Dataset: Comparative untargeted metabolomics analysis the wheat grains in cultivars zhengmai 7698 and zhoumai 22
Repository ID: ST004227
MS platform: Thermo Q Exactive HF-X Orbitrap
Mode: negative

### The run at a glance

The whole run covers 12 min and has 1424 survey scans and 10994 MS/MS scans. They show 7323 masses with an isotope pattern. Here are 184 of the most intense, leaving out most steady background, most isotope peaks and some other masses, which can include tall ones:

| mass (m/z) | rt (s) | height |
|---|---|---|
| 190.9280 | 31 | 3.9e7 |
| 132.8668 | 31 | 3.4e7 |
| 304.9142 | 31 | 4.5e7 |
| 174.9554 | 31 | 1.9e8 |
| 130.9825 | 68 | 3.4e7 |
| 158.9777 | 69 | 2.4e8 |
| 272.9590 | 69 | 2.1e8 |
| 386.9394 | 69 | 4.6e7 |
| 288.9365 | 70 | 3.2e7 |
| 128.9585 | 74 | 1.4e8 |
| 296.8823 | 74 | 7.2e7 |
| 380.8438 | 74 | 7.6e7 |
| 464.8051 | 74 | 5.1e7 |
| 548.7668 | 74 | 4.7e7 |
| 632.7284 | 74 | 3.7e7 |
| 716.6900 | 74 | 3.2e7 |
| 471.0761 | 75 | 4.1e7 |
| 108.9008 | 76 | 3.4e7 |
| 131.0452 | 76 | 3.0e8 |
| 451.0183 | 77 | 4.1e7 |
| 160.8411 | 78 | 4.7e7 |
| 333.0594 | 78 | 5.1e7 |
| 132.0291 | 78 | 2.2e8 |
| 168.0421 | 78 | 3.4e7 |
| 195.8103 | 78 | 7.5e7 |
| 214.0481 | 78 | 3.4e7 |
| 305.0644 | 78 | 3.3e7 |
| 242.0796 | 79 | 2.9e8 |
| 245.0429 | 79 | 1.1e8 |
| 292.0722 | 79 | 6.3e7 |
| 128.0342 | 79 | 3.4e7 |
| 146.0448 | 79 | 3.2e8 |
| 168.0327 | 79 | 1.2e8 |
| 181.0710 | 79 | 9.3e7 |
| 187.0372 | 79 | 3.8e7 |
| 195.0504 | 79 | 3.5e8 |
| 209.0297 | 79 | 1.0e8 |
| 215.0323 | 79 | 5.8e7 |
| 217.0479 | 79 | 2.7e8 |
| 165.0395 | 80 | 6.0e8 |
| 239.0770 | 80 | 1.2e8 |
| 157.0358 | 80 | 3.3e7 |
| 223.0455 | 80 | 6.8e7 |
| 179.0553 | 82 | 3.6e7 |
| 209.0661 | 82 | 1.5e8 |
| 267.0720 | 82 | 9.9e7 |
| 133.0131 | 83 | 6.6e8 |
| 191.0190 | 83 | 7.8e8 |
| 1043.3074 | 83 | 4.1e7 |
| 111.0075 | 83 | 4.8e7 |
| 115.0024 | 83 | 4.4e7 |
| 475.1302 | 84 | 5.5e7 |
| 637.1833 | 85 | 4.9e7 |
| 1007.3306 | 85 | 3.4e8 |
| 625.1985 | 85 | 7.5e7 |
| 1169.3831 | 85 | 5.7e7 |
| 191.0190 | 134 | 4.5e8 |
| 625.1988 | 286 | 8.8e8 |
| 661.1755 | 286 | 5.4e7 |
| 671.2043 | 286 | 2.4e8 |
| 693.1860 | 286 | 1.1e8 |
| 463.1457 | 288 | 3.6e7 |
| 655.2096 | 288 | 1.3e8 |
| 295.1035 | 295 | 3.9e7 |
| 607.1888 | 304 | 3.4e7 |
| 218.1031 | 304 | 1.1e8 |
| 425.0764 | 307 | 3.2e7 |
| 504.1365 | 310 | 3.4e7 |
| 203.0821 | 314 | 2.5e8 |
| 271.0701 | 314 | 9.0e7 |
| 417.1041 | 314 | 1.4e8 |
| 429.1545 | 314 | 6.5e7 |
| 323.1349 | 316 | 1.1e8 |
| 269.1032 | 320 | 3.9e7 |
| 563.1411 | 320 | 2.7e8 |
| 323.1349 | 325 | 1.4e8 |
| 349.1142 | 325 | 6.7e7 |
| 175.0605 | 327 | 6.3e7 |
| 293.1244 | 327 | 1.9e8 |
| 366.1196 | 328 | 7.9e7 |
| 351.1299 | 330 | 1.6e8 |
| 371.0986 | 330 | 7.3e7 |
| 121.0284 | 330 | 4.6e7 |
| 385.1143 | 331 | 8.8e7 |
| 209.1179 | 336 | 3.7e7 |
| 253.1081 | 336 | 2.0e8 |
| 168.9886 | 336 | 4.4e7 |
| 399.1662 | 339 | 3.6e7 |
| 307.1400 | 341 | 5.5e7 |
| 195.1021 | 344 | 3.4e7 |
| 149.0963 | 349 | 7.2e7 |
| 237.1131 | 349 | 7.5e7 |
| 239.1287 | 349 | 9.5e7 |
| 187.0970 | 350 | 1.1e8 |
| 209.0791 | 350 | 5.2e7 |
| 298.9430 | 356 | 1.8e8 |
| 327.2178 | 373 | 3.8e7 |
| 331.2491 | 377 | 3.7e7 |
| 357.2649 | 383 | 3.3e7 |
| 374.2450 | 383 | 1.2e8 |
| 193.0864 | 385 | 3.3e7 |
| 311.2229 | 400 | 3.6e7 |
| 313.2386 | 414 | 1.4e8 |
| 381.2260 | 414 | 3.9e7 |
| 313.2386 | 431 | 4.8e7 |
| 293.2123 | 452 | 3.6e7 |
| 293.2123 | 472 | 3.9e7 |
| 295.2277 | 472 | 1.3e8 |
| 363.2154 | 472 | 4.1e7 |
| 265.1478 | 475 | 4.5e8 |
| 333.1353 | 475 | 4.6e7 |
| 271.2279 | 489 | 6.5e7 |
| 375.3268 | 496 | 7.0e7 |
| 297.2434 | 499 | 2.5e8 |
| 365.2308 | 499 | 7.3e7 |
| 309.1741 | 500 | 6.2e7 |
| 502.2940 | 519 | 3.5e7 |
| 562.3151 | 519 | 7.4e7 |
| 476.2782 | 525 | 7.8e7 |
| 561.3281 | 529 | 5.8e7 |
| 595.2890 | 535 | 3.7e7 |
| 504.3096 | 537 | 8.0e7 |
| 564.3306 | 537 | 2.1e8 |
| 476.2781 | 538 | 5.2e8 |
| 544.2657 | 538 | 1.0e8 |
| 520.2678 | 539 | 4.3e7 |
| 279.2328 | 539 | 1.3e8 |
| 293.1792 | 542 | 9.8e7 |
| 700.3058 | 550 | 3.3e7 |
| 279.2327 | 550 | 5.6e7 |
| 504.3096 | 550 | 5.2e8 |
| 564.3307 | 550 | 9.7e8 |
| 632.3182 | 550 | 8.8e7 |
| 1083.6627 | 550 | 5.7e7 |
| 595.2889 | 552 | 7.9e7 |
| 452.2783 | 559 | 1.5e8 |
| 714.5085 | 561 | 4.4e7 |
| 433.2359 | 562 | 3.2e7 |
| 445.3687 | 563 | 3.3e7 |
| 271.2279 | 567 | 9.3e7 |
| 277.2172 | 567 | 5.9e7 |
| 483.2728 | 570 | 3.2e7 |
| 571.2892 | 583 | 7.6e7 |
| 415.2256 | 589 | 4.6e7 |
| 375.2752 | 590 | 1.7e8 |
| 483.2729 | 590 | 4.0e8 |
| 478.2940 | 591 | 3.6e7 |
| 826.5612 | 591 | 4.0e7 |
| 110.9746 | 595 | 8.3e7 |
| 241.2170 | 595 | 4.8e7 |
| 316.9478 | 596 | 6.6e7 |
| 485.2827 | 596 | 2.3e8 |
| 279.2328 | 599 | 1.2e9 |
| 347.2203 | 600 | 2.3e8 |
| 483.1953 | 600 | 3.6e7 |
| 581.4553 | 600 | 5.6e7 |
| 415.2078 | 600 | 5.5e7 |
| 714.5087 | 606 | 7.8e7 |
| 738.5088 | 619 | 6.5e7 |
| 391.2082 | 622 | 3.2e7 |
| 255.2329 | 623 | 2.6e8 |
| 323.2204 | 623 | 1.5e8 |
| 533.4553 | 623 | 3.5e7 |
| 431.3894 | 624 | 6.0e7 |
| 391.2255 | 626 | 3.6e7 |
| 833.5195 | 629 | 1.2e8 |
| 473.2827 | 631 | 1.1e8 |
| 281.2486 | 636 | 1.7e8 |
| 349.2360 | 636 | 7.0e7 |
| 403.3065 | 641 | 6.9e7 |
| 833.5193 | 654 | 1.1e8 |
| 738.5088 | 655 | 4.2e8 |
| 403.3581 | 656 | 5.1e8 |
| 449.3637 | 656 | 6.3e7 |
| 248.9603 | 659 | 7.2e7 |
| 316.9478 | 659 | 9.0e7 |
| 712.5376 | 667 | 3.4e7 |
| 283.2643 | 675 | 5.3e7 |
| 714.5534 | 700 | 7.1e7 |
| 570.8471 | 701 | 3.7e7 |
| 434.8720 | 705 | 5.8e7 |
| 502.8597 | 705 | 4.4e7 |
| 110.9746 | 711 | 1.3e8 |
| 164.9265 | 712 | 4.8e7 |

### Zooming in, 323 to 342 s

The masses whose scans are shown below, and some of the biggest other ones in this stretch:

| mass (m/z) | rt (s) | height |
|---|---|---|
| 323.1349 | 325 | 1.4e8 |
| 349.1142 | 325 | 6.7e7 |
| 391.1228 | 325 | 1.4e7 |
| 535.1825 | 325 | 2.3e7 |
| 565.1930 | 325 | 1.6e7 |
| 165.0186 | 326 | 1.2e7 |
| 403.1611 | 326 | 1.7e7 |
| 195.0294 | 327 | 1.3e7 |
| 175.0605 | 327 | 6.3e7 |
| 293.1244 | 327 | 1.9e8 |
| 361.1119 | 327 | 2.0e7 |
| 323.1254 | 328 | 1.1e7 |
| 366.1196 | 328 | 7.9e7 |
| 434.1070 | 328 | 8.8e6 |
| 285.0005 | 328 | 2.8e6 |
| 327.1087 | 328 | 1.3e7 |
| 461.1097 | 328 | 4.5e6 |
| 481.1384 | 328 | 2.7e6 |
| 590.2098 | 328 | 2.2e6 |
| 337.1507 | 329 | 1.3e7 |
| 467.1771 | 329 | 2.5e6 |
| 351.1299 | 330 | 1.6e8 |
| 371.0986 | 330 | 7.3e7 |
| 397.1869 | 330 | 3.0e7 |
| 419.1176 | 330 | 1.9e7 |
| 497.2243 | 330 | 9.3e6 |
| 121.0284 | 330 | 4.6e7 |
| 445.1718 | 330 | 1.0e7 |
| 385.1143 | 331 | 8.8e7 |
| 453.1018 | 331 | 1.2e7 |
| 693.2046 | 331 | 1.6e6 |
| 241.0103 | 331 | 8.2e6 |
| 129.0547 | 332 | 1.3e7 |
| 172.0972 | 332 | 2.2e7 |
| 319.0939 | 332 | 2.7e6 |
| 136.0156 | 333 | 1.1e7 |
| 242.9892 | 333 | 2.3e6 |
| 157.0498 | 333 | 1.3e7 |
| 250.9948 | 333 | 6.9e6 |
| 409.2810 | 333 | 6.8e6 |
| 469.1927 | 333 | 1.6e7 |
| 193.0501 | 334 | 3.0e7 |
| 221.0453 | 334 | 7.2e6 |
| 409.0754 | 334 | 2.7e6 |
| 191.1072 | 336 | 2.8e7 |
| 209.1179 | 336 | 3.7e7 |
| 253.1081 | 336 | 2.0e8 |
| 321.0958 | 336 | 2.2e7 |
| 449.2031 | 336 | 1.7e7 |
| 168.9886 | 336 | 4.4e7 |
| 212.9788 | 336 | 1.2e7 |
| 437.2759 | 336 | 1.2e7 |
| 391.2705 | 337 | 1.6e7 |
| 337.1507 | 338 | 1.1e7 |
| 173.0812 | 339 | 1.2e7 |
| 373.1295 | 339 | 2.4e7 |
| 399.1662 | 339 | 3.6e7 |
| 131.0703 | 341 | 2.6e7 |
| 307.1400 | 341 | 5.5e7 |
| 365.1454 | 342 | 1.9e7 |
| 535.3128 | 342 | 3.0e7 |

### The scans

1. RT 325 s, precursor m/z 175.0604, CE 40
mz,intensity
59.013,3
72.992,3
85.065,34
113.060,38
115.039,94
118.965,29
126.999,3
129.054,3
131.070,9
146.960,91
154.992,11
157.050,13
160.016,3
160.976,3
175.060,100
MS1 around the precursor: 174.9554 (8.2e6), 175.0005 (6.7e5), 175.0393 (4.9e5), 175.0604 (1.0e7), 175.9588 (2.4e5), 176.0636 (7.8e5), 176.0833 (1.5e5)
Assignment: Composition C7H11O5-; not identified further. (p = 1.00).
Fragment ions:
  m/z 85.065 C5H9O- loss of C2H2O4
  m/z 113.060 C6H9O2- loss of CH2O3
  m/z 115.039 C5H7O3- loss of C2H4O2
  m/z 131.070 C6H11O3- loss of CO2
  m/z 157.050 C7H9O4- loss of H2O
  m/z 175.060 C7H11O5- (precursor)

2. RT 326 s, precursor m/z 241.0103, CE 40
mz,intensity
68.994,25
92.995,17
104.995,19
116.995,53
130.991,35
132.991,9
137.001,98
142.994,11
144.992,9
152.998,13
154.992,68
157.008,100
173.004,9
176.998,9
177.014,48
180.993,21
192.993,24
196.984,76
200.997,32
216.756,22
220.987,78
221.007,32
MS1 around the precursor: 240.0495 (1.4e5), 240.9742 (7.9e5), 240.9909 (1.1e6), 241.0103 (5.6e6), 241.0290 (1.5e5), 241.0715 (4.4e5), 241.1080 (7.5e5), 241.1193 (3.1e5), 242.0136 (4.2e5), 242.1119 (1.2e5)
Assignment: Formula: undetermined. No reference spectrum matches.

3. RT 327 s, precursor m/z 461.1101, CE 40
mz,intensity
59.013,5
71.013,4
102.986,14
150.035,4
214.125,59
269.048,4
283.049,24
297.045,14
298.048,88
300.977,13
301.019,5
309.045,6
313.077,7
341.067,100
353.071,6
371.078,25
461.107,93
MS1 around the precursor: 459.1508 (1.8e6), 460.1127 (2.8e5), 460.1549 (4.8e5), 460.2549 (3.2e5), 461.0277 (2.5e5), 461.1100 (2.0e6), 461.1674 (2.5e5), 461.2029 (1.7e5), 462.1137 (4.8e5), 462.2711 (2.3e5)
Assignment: Best ion formula, uncertain: C22H21O11-. A better scan would help confirm this.

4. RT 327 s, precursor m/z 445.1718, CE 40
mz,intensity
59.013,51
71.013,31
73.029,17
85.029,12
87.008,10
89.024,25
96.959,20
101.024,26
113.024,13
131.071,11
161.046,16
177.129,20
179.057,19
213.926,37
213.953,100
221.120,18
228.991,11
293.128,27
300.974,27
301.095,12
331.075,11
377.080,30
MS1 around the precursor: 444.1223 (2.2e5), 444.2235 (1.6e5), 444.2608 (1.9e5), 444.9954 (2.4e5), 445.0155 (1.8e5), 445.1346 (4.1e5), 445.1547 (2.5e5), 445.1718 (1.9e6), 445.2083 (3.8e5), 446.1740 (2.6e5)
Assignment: Composition C20H29O11-; not identified further.

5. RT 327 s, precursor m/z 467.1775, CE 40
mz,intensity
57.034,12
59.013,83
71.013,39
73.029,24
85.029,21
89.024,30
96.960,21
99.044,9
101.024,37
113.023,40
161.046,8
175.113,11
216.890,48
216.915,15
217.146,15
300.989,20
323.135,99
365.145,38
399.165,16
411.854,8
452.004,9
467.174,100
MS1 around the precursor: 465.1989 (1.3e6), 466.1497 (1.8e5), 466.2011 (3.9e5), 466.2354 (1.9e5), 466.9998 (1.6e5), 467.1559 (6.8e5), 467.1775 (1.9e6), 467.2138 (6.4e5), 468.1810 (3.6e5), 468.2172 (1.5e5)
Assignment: Formula: undetermined. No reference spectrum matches.

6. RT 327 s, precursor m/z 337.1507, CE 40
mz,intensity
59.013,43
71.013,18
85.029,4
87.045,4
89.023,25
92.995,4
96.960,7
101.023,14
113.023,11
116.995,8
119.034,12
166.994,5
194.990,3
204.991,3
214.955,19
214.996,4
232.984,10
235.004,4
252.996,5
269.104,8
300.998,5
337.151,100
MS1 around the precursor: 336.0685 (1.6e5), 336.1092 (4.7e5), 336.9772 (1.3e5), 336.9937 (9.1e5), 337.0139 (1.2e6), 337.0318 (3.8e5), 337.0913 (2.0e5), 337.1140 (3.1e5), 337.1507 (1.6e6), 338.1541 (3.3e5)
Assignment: Formula: undetermined. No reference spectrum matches. The spectrum may be mixed.

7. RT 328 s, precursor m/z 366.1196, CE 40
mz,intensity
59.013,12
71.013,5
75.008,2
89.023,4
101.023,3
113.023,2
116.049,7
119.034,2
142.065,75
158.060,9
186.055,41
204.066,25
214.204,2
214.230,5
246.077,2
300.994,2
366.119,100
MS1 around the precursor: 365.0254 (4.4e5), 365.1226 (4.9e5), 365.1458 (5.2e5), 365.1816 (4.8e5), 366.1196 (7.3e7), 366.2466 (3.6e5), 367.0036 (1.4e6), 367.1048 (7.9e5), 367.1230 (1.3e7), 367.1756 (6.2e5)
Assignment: Neutral losses: C6H10O5 to 204.066, C6H12O6 to 186.055. Formula: undetermined. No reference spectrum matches.

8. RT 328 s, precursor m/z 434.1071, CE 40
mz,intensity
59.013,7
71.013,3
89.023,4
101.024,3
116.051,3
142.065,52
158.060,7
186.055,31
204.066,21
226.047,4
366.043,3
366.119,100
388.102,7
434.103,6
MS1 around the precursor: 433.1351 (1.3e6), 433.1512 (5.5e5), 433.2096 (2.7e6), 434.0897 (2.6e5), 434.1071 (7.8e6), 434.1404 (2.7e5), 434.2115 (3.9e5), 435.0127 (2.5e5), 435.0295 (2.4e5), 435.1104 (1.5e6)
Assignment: Composition C18H21NNaO10-; not identified further. Another ion of the same compound would help confirm this. (p = 0.98).
Fragment ions:
  m/z 59.013 C2H3O2-
  m/z 89.023 C3H5O3-
  m/z 142.065 C10H8N-
  m/z 158.060 C10H8NO-
  m/z 186.055 C11H8NO2-
  m/z 204.066 C11H10NO3-
  m/z 434.103 C18H21NNaO10- (precursor)

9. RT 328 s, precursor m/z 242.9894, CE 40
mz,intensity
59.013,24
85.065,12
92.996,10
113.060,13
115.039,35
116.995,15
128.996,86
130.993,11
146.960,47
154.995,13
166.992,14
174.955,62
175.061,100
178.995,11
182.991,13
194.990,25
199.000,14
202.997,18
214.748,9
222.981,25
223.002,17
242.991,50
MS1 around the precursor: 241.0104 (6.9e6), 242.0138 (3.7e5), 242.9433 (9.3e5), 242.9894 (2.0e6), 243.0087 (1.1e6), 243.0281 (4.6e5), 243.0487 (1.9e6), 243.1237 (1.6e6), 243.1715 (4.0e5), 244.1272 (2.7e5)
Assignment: Formula: undetermined. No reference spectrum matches. The spectrum may be mixed.

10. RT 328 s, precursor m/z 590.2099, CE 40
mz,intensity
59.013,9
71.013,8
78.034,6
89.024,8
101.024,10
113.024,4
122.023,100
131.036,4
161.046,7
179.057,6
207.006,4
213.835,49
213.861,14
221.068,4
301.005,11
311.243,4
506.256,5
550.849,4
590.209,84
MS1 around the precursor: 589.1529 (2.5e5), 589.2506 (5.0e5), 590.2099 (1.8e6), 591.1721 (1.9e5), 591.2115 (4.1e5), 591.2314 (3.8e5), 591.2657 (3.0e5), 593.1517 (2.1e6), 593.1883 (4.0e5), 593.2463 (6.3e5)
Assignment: Formula: undetermined. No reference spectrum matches.

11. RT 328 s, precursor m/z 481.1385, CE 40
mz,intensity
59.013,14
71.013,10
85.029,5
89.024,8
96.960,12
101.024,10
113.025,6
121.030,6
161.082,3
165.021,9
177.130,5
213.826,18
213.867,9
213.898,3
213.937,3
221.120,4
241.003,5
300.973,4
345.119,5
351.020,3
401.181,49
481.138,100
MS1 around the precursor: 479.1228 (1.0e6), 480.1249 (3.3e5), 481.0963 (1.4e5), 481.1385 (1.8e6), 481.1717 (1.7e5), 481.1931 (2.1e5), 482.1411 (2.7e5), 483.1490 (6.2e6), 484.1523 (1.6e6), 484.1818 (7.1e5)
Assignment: Formula: undetermined. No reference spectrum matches.

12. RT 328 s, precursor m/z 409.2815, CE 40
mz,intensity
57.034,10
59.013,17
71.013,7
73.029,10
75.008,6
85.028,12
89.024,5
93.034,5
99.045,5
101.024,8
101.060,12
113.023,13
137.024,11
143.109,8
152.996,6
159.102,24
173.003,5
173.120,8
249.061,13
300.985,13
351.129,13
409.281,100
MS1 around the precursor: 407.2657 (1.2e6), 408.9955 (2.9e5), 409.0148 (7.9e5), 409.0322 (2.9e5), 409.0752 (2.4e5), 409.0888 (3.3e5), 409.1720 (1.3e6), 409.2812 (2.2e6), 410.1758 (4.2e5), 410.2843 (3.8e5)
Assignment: Formula: undetermined. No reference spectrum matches. The spectrum may be mixed.

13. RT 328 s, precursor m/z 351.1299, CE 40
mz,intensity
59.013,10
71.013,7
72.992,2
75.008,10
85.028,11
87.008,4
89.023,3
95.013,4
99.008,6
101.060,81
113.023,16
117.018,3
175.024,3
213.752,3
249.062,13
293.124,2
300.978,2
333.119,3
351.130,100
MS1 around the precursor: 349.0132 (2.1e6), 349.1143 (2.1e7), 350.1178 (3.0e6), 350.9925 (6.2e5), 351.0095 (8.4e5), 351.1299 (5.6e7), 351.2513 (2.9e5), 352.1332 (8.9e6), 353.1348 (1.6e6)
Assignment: Ranked ion formulas (unconfirmed): C15H19N4O6-, score 0.14. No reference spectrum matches.

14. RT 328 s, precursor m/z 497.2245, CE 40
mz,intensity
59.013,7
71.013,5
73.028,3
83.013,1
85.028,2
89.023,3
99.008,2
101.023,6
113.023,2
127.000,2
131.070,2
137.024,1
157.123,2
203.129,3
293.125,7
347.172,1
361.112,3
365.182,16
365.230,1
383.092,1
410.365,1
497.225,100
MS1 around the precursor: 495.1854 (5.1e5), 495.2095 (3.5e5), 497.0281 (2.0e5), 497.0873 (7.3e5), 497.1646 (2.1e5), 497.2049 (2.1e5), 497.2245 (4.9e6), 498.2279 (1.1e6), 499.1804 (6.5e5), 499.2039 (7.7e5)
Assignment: Ranked ion formulas (unconfirmed): C22H33N4O9-, score 0.14. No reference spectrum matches.

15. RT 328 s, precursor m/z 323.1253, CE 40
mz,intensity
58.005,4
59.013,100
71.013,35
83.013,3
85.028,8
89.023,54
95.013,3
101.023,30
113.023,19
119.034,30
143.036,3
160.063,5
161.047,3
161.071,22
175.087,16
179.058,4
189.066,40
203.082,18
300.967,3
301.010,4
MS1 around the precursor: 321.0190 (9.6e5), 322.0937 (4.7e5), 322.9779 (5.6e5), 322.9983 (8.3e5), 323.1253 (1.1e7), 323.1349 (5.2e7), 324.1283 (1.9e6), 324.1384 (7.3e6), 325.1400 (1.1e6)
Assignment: Formula: undetermined. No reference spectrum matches. The spectrum may be mixed.

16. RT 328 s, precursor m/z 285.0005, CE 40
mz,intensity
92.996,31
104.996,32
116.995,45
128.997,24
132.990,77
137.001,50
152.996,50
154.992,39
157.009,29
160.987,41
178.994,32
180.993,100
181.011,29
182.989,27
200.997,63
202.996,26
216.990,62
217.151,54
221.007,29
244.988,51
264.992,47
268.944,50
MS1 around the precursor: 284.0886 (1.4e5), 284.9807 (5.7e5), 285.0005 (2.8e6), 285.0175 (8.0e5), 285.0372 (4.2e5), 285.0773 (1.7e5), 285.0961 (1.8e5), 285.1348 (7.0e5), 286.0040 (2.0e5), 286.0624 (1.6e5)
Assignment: Neutral losses: HF to 264.992. Formula: undetermined. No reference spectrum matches. The spectrum may be mixed.

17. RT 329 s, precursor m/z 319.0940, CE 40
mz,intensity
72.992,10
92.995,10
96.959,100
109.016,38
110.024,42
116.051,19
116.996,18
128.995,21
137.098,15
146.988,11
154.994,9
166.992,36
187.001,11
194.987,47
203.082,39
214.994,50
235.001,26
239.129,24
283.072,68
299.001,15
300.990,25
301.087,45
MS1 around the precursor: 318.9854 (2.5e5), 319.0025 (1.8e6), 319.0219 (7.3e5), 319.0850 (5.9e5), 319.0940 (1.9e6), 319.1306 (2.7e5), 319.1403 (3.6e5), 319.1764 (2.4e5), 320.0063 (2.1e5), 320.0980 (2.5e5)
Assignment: Formula: undetermined. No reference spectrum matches. The spectrum may be mixed.

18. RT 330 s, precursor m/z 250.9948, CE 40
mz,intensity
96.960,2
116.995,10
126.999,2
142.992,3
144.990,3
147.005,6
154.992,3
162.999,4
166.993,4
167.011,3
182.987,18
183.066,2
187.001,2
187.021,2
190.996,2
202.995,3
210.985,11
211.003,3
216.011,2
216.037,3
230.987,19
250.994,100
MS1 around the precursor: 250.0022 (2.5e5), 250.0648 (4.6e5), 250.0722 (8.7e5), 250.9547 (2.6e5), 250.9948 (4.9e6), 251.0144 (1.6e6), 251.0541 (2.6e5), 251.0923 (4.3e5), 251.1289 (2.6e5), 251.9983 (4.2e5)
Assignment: Best ion formula, uncertain: C7H2F7O2-. A better scan would help confirm this. (p = 0.74).
Fragment ions:
  m/z 116.995 C5F3- loss of C2H2F4O2
  m/z 142.992 C4F5- loss of C3H2F2O2
  m/z 166.993 C3HF6O- loss of C4HFO
  m/z 230.987 C7HF6O2- loss of HF
  m/z 250.994 C7H2F7O2- (precursor)

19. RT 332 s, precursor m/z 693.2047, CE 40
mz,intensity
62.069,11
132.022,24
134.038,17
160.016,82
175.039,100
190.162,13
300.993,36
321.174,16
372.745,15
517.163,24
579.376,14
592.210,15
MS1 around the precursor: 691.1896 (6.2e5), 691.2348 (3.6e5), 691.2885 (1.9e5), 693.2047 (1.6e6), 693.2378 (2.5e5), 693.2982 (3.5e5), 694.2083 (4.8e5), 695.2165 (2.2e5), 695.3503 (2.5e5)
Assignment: Best ion formula, uncertain: C32H37O17-. (p = 0.88). Likely class: Cinnamic acids and derivatives.
Fragment ions:
  m/z 175.039 C10H7O3-
  m/z 592.210 C29H36O13-•

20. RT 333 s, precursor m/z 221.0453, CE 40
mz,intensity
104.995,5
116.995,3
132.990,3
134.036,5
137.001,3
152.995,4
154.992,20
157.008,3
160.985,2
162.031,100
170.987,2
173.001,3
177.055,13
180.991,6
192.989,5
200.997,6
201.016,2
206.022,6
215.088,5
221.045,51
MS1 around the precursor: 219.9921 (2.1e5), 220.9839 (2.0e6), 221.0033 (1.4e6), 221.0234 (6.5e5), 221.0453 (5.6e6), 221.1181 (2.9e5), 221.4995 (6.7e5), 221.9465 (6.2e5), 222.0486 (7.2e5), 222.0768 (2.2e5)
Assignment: Ion C11H9O5-, likely [M-H]- of C11H10O5; structure open. (p = 0.98).
Fragment ions:
  m/z 162.031 C9H6O3-•
  m/z 177.055 C10H9O3- loss of CO2
  m/z 221.045 C11H9O5- (precursor)

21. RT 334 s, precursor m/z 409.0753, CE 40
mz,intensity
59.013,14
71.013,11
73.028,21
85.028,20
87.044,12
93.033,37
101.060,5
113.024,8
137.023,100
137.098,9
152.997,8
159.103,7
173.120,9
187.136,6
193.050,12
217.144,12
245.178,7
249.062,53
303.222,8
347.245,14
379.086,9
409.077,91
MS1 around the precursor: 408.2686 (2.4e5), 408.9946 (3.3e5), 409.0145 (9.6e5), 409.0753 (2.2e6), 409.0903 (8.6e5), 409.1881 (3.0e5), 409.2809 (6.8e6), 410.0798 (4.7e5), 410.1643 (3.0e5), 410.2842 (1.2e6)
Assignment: Composition C16H18NaO11-; not identified further. Another ion of the same compound would help confirm this. (p = 0.98).
Fragment ions:
  m/z 59.013 C2H3O2-
  m/z 71.013 C3H3O2-
  m/z 73.028 C3H5O2-
  m/z 85.028 C4H5O2-
  m/z 87.044 C4H7O2-
  m/z 93.033 C6H5O-
  m/z 101.060 C5H9O2-
  m/z 113.024 C5H5O3-
  m/z 137.023 C7H5O3-

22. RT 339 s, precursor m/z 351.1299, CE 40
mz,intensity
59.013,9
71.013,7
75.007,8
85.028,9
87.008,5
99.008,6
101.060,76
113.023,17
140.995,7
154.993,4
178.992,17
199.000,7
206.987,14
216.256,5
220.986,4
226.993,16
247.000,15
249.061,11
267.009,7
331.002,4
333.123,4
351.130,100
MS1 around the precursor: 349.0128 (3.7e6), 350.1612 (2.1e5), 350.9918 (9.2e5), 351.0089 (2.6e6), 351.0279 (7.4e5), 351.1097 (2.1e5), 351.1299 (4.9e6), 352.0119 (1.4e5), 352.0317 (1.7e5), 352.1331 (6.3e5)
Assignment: Formula: undetermined. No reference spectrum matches.

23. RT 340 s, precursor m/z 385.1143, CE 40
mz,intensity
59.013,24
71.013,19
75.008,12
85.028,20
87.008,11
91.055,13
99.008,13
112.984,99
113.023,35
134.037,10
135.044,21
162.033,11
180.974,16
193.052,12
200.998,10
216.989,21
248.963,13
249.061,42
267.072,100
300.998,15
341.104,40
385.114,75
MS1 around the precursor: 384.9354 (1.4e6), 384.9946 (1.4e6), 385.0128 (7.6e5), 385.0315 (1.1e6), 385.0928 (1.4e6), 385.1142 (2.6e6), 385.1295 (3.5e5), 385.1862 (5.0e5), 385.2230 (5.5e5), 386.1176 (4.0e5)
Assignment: Formula: undetermined. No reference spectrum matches. The spectrum may be mixed.

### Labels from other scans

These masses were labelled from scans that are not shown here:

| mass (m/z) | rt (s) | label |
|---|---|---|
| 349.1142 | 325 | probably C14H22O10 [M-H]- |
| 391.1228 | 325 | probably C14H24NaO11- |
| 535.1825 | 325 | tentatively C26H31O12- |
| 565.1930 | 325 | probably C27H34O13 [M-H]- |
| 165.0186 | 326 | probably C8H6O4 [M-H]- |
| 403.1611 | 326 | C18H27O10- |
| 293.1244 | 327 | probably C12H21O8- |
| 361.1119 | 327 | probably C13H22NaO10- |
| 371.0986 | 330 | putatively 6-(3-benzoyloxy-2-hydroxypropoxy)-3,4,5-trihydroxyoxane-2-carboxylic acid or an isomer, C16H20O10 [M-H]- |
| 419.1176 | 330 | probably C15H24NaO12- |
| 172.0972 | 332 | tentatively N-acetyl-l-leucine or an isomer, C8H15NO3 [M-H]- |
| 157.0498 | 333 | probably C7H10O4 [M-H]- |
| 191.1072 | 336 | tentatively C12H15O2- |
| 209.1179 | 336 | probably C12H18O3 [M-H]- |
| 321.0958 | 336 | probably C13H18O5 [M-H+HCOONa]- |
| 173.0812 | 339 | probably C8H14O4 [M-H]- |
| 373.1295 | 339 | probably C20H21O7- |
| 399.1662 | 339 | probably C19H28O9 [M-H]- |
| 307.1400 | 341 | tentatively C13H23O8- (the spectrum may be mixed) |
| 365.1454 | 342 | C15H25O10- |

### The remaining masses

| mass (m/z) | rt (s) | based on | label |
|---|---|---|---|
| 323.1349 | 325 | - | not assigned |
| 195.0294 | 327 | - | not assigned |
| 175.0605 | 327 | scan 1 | C7H11O5- |
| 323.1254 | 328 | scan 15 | not assigned |
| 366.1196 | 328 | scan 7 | not assigned |
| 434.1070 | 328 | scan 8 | probably C18H21NNaO10- |
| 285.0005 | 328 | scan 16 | not assigned |
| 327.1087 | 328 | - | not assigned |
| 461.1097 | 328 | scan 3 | tentatively C22H21O11- |
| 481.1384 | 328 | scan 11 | not assigned |
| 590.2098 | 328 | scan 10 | not assigned |
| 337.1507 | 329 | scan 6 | not assigned |
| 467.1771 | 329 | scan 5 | not assigned |
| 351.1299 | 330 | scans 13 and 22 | not assigned |
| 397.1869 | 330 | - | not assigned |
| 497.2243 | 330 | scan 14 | not assigned |
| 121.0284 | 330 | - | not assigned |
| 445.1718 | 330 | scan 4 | probably C20H29O11- |
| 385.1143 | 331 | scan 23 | not assigned |
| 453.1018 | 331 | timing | probably [M-H+CH3COONa]- of the molecule that gives 371.0986 (C16H20O10) |
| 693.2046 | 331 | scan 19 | tentatively C32H37O17- |
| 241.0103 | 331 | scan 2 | not assigned |
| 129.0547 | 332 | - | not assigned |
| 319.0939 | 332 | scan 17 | not assigned |
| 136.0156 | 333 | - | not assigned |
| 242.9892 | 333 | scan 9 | not assigned |
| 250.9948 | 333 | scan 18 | tentatively C7H2F7O2- |
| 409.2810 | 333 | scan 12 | not assigned |
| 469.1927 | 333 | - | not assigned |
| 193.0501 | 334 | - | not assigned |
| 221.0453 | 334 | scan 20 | probably C11H10O5 [M-H]- |
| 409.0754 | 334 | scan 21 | probably C16H18NaO11- |
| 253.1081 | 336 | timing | probably [M-H]- of the molecule that gives 321.0958 (C13H18O5) |
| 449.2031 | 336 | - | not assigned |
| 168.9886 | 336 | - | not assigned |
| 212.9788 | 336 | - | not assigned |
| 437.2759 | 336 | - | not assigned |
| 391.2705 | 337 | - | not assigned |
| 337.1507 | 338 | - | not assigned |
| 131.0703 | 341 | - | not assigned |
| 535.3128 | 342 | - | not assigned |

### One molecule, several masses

- At 330 s, 2 masses probably come from one molecule, putatively 6-(3-benzoyloxy-2-hydroxypropoxy)-3,4,5-trihydroxyoxane-2-carboxylic acid or an isomer (C16H20O10): 371.0986 [M-H]- and 453.1018 [M-H+CH3COONa]-.
- At 336 s, 2 masses probably come from one molecule, C13H18O5: 321.0958 [M-H+HCOONa]- and 253.1081 [M-H]-.